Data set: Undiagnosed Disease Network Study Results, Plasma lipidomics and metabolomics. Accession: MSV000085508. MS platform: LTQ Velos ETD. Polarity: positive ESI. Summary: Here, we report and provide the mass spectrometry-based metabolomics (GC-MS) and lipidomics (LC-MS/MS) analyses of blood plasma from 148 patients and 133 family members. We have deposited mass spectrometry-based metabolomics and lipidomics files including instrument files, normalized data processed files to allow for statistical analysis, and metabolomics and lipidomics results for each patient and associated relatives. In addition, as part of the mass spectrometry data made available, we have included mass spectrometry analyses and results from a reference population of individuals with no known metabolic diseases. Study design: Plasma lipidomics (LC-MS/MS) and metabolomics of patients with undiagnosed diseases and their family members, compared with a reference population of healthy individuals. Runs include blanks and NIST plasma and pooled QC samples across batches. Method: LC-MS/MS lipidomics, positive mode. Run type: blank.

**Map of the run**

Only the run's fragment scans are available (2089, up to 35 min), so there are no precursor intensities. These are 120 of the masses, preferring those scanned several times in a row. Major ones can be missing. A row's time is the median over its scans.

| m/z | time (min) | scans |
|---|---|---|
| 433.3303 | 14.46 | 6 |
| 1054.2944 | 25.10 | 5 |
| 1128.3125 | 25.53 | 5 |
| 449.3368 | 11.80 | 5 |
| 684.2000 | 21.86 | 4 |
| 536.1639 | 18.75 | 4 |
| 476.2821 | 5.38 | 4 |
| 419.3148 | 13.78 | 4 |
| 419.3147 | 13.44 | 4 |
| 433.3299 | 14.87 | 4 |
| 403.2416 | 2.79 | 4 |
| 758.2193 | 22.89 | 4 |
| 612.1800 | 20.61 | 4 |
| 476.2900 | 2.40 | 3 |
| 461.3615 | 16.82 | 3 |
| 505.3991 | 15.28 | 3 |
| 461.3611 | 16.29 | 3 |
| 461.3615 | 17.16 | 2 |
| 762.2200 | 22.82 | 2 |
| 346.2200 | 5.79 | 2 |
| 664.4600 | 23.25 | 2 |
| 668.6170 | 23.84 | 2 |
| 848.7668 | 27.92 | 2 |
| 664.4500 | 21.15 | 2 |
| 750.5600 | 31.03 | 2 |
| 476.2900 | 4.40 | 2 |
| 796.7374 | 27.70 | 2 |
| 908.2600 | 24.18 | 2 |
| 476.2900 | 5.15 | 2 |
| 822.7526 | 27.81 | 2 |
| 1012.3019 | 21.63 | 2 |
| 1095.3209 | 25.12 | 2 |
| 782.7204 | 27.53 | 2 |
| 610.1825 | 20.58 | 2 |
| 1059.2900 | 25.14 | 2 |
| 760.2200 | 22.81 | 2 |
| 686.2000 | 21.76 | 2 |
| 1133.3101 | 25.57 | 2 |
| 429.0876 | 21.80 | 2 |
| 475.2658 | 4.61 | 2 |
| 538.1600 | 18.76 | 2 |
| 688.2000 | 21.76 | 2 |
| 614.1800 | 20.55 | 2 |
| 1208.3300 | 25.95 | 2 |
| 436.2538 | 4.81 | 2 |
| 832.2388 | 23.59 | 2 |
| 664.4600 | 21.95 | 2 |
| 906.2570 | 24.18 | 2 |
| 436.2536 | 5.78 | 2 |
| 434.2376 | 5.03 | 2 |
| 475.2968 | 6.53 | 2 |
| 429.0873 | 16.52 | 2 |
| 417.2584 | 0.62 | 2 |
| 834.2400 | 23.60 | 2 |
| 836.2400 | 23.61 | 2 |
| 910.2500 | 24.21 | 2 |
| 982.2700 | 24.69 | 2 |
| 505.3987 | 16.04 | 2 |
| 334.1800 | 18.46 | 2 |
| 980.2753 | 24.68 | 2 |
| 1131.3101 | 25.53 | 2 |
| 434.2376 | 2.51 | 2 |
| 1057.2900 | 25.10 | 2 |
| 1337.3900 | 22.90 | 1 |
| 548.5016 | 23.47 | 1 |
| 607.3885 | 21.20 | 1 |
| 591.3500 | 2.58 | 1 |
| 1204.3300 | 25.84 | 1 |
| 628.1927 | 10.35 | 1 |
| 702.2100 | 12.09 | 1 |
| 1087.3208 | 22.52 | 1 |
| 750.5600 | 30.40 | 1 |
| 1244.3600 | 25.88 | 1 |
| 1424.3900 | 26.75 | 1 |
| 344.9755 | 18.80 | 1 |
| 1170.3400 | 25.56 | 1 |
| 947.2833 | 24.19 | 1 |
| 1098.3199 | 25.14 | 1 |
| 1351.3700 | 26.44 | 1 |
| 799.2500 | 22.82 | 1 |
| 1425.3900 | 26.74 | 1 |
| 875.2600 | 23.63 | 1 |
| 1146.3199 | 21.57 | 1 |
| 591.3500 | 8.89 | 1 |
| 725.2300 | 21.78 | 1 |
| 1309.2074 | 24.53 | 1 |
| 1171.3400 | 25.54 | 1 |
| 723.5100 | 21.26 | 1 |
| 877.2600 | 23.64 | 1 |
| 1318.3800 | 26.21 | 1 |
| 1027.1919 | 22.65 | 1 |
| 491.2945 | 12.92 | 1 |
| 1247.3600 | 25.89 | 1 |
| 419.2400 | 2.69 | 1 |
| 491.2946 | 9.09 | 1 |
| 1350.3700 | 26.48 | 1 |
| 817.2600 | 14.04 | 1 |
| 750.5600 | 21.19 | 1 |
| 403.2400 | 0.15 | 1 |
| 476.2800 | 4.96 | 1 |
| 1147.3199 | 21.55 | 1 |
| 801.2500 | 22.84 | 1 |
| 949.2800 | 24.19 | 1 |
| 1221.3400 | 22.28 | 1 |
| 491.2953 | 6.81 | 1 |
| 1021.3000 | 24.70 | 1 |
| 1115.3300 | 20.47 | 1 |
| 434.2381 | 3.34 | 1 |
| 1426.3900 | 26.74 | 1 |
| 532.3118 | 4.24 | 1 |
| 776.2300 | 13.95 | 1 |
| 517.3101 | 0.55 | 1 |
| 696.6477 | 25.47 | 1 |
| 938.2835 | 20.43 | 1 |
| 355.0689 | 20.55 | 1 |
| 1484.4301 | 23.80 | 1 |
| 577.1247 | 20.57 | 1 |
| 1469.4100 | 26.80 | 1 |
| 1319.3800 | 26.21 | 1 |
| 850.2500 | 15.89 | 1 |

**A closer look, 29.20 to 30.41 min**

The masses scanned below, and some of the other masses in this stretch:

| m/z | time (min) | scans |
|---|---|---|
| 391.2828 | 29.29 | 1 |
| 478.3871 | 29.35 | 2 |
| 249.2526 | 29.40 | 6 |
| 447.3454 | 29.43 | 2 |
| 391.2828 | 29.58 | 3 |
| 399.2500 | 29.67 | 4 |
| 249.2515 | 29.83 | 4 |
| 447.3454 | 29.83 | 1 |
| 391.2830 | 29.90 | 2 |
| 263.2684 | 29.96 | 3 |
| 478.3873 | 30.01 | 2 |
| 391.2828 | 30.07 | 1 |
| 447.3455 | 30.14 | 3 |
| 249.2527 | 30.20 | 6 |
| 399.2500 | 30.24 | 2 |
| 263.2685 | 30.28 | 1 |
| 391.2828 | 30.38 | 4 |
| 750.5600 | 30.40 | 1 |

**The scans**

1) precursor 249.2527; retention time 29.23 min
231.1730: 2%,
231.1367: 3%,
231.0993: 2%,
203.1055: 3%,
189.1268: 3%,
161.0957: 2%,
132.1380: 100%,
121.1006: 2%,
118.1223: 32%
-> Small ions: 132.1380 C7H18NO+, 118.1223 C6H16NO+. No formula scored well. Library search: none.

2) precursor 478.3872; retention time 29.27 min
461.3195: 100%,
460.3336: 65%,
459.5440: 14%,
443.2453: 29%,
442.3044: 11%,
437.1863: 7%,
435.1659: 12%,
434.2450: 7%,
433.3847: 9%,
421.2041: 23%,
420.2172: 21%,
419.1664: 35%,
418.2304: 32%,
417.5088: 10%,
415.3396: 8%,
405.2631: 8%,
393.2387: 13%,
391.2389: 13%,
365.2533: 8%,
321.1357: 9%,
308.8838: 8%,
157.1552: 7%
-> Tentative composition C29H52NO4+. A better scan would help confirm this.

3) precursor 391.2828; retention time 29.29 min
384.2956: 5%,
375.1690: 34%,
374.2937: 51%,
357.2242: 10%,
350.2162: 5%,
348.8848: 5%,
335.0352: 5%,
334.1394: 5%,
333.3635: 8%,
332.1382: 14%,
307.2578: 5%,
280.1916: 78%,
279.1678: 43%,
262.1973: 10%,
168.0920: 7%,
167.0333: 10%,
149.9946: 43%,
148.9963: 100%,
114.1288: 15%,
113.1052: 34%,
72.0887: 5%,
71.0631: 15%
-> Tentative composition C24H39O4+. A better scan would help confirm this. Some main peaks are unassigned, so the spectrum may be mixed.

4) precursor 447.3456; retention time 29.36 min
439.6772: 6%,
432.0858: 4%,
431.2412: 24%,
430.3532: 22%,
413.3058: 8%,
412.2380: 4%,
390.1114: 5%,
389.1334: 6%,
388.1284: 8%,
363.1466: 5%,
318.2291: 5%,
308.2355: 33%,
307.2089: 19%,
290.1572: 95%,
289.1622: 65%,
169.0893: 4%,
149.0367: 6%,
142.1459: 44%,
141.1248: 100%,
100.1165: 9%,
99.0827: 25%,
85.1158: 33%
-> Tentative composition C28H47O4+. Some main peaks are unassigned, so the spectrum may be mixed.

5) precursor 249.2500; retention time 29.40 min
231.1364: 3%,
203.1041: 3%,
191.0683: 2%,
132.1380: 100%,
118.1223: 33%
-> No formula scored well. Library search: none.

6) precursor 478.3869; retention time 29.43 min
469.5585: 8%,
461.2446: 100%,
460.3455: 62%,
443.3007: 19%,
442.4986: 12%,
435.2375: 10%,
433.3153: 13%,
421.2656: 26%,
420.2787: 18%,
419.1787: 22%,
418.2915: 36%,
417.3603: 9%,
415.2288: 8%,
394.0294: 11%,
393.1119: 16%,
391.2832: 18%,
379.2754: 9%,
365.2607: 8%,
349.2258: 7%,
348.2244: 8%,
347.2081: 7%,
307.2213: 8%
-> Tentative composition C29H52NO4+. A better scan would help confirm this.

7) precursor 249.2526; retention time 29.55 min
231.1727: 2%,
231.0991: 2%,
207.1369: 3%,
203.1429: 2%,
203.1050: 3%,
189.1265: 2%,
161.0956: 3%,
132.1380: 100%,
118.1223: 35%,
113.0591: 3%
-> Small ions: 132.1380 C7H18NO+, 118.1223 C6H16NO+. No formula scored well. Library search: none.

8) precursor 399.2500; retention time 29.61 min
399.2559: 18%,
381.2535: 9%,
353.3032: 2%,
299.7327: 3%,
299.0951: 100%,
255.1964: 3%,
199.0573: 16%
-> The ion is C18H40O7P+. A better scan would help confirm this. Some main peaks are unassigned, so the spectrum may be mixed.

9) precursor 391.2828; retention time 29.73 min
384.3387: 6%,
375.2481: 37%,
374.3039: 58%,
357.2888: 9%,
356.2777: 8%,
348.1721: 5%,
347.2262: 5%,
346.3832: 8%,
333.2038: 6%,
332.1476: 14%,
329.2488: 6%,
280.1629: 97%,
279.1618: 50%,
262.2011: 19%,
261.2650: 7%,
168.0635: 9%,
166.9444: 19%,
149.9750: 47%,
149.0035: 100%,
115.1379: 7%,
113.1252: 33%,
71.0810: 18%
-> Tentative composition C24H39O4+. Some main peaks are unassigned, so the spectrum may be mixed.

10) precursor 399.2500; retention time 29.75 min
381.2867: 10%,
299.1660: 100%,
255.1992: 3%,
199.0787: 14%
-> The ion is C18H40O7P+. A better scan would help confirm this. Some main peaks are unassigned, so the spectrum may be mixed.

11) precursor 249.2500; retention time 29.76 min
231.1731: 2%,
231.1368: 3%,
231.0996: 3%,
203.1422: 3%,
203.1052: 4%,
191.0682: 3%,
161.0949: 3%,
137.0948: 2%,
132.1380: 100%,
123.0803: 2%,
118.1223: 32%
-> No formula scored well. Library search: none.

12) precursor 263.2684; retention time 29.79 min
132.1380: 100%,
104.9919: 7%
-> Tentative composition C14H35N2O2+. Estimated probability 0.74.
Fragment ions:
- 132.1380 = C7H18NO+ (loss of C7H17NO)

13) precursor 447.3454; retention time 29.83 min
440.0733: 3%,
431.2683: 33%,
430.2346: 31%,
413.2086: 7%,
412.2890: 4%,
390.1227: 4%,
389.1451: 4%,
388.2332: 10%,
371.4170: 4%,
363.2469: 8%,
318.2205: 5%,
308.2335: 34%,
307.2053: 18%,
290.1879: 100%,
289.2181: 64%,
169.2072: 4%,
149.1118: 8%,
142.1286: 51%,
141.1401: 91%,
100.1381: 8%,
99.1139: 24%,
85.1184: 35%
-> Tentative composition C28H47O4+. A better scan would help confirm this.

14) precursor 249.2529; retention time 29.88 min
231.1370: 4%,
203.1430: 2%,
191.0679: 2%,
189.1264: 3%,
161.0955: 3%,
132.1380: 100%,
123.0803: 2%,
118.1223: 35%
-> Small ions: 132.1380 C7H18NO+, 118.1223 C6H16NO+. No formula scored well. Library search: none.

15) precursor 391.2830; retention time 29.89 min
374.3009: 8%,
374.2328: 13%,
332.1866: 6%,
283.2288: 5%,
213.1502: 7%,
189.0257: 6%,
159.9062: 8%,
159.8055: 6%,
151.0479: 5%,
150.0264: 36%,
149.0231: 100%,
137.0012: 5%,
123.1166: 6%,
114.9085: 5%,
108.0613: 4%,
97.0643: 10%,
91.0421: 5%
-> [M+H]+ of C24H38O4; a weak lead is Dioctyl Phthalate, CCCCCCCCOC(=O)c1ccccc1C(=O)OCCCCCCCC or something close to it. Estimated probability 0.60. Class: Benzene and substituted derivatives.
Fragment ions:
- 97.0643 = C6H9O+
- 123.1166 = C9H15+
- 149.0231 = C8H5O3+
- 283.2288 = C17H31O3+ (loss of C7H8O)

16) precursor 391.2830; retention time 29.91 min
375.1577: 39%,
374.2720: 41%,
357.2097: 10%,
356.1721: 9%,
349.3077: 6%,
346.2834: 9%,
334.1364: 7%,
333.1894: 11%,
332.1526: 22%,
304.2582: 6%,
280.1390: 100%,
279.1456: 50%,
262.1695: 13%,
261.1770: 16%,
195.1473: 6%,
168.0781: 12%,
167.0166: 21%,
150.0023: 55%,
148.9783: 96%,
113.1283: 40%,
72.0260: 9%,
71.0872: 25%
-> Tentative composition C24H39O4+. Some main peaks are unassigned, so the spectrum may be mixed.

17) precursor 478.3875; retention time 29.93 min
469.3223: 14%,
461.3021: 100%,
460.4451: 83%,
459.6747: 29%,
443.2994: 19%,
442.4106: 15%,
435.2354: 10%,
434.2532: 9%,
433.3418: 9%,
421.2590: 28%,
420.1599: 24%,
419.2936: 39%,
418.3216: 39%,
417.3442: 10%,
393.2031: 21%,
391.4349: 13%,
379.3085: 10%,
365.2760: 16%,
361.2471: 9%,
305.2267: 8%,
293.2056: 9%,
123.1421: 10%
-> Tentative composition C29H52NO4+. A better scan would help confirm this.

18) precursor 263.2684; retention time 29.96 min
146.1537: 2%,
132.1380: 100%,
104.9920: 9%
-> Tentative composition C14H35N2O2+. Estimated probability 0.74.
Fragment ions:
- 132.1380 = C7H18NO+ (loss of C7H17NO)

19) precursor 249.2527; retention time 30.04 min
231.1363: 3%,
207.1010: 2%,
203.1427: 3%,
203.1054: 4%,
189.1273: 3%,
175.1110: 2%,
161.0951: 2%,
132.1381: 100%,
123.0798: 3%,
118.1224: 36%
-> Small ions: 132.1381 C7H18NO+, 118.1224 C6H16NO+. No formula scored well. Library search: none.

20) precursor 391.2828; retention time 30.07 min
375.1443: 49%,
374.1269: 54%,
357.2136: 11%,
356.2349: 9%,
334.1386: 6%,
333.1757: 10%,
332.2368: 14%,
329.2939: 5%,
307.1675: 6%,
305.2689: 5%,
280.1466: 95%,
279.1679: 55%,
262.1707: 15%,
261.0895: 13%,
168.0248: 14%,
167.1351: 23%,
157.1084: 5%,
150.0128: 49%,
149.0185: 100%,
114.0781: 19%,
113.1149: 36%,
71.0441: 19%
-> Tentative composition C24H39O4+. Some main peaks are unassigned, so the spectrum may be mixed.

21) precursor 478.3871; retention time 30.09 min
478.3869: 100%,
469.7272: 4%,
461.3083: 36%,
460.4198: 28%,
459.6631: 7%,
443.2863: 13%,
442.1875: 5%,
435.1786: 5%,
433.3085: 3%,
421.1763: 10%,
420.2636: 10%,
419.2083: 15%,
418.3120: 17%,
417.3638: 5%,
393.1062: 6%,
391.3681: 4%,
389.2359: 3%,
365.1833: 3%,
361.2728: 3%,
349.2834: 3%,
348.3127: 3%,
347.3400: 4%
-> Tentative composition C29H52NO4+. A better scan would help confirm this.

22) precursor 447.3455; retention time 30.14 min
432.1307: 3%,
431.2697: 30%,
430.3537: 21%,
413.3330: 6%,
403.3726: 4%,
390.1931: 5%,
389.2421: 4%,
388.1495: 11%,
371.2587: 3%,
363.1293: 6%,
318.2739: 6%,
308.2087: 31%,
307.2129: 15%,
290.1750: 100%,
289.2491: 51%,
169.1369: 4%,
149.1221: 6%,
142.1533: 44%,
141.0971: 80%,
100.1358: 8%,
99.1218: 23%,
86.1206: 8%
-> Tentative composition C28H47O4+. A better scan would help confirm this. Some main peaks are unassigned, so the spectrum may be mixed.

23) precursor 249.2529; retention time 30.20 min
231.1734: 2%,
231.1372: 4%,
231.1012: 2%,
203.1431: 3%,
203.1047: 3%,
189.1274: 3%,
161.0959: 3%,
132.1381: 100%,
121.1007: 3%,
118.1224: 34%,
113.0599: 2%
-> Small ions: 132.1381 C7H18NO+, 118.1224 C6H16NO+. No formula scored well. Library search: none.

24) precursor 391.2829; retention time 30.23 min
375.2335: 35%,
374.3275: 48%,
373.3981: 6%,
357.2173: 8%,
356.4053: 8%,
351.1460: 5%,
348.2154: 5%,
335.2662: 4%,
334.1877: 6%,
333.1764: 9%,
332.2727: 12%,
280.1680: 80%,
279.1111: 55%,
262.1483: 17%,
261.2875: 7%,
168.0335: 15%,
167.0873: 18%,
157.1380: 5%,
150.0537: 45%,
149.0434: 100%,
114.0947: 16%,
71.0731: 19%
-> The ion is C24H39O4+. A better scan would help confirm this. Some main peaks are unassigned, so the spectrum may be mixed.

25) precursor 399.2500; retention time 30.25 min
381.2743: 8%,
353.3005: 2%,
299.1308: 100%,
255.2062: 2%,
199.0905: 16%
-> The ion is C18H40O7P+. A better scan would help confirm this. Some main peaks are unassigned, so the spectrum may be mixed.

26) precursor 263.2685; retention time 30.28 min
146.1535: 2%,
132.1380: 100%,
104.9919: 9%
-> Tentative composition C14H35N2O2+. Estimated probability 0.74.
Fragment ions:
- 132.1380 = C7H18NO+ (loss of C7H17NO)

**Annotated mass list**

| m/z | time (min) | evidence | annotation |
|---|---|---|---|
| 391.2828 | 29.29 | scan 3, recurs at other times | tentatively C24H39O4+ (the spectrum may be mixed) (perhaps background, or a peak's tail) |
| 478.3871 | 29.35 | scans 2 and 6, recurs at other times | tentatively C29H52NO4+ (perhaps background, or a peak's tail) |
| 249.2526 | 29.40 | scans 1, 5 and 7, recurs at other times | unassigned (perhaps background, or a peak's tail) |
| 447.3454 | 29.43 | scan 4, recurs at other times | tentatively C28H47O4+ (the spectrum may be mixed) (perhaps background, or a peak's tail) |
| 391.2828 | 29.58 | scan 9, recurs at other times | tentatively C24H39O4+ (the spectrum may be mixed) (perhaps background, or a peak's tail) |
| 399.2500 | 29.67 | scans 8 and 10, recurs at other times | probably C18H40O7P+ (the spectrum may be mixed) (perhaps background, or a peak's tail) |
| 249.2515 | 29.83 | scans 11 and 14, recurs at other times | unassigned (perhaps background, or a peak's tail) |
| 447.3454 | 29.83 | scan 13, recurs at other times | tentatively C28H47O4+ (perhaps background, or a peak's tail) |
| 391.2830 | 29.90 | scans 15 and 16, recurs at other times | tentatively Dioctyl Phthalate or an isomer, C24H38O4 [M+H]+, usually a lab contaminant (perhaps background, or a peak's tail) |
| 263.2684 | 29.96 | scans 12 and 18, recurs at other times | tentatively C14H35N2O2+ (perhaps background, or a peak's tail) |
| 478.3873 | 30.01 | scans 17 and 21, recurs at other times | tentatively C29H52NO4+ (perhaps background, or a peak's tail) |
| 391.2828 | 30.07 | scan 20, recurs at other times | tentatively C24H39O4+ (the spectrum may be mixed) (perhaps background, or a peak's tail) |
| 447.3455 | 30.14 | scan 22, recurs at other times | tentatively C28H47O4+ (the spectrum may be mixed) (perhaps background, or a peak's tail) |
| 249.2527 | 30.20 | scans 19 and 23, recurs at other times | unassigned (perhaps background, or a peak's tail) |
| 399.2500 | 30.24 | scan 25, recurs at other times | probably C18H40O7P+ (the spectrum may be mixed) (perhaps background, or a peak's tail) |
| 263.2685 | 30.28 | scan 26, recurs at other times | tentatively C14H35N2O2+ (perhaps background, or a peak's tail) |
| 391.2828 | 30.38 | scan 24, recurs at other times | probably C24H39O4+ (the spectrum may be mixed) (perhaps background, or a peak's tail) |
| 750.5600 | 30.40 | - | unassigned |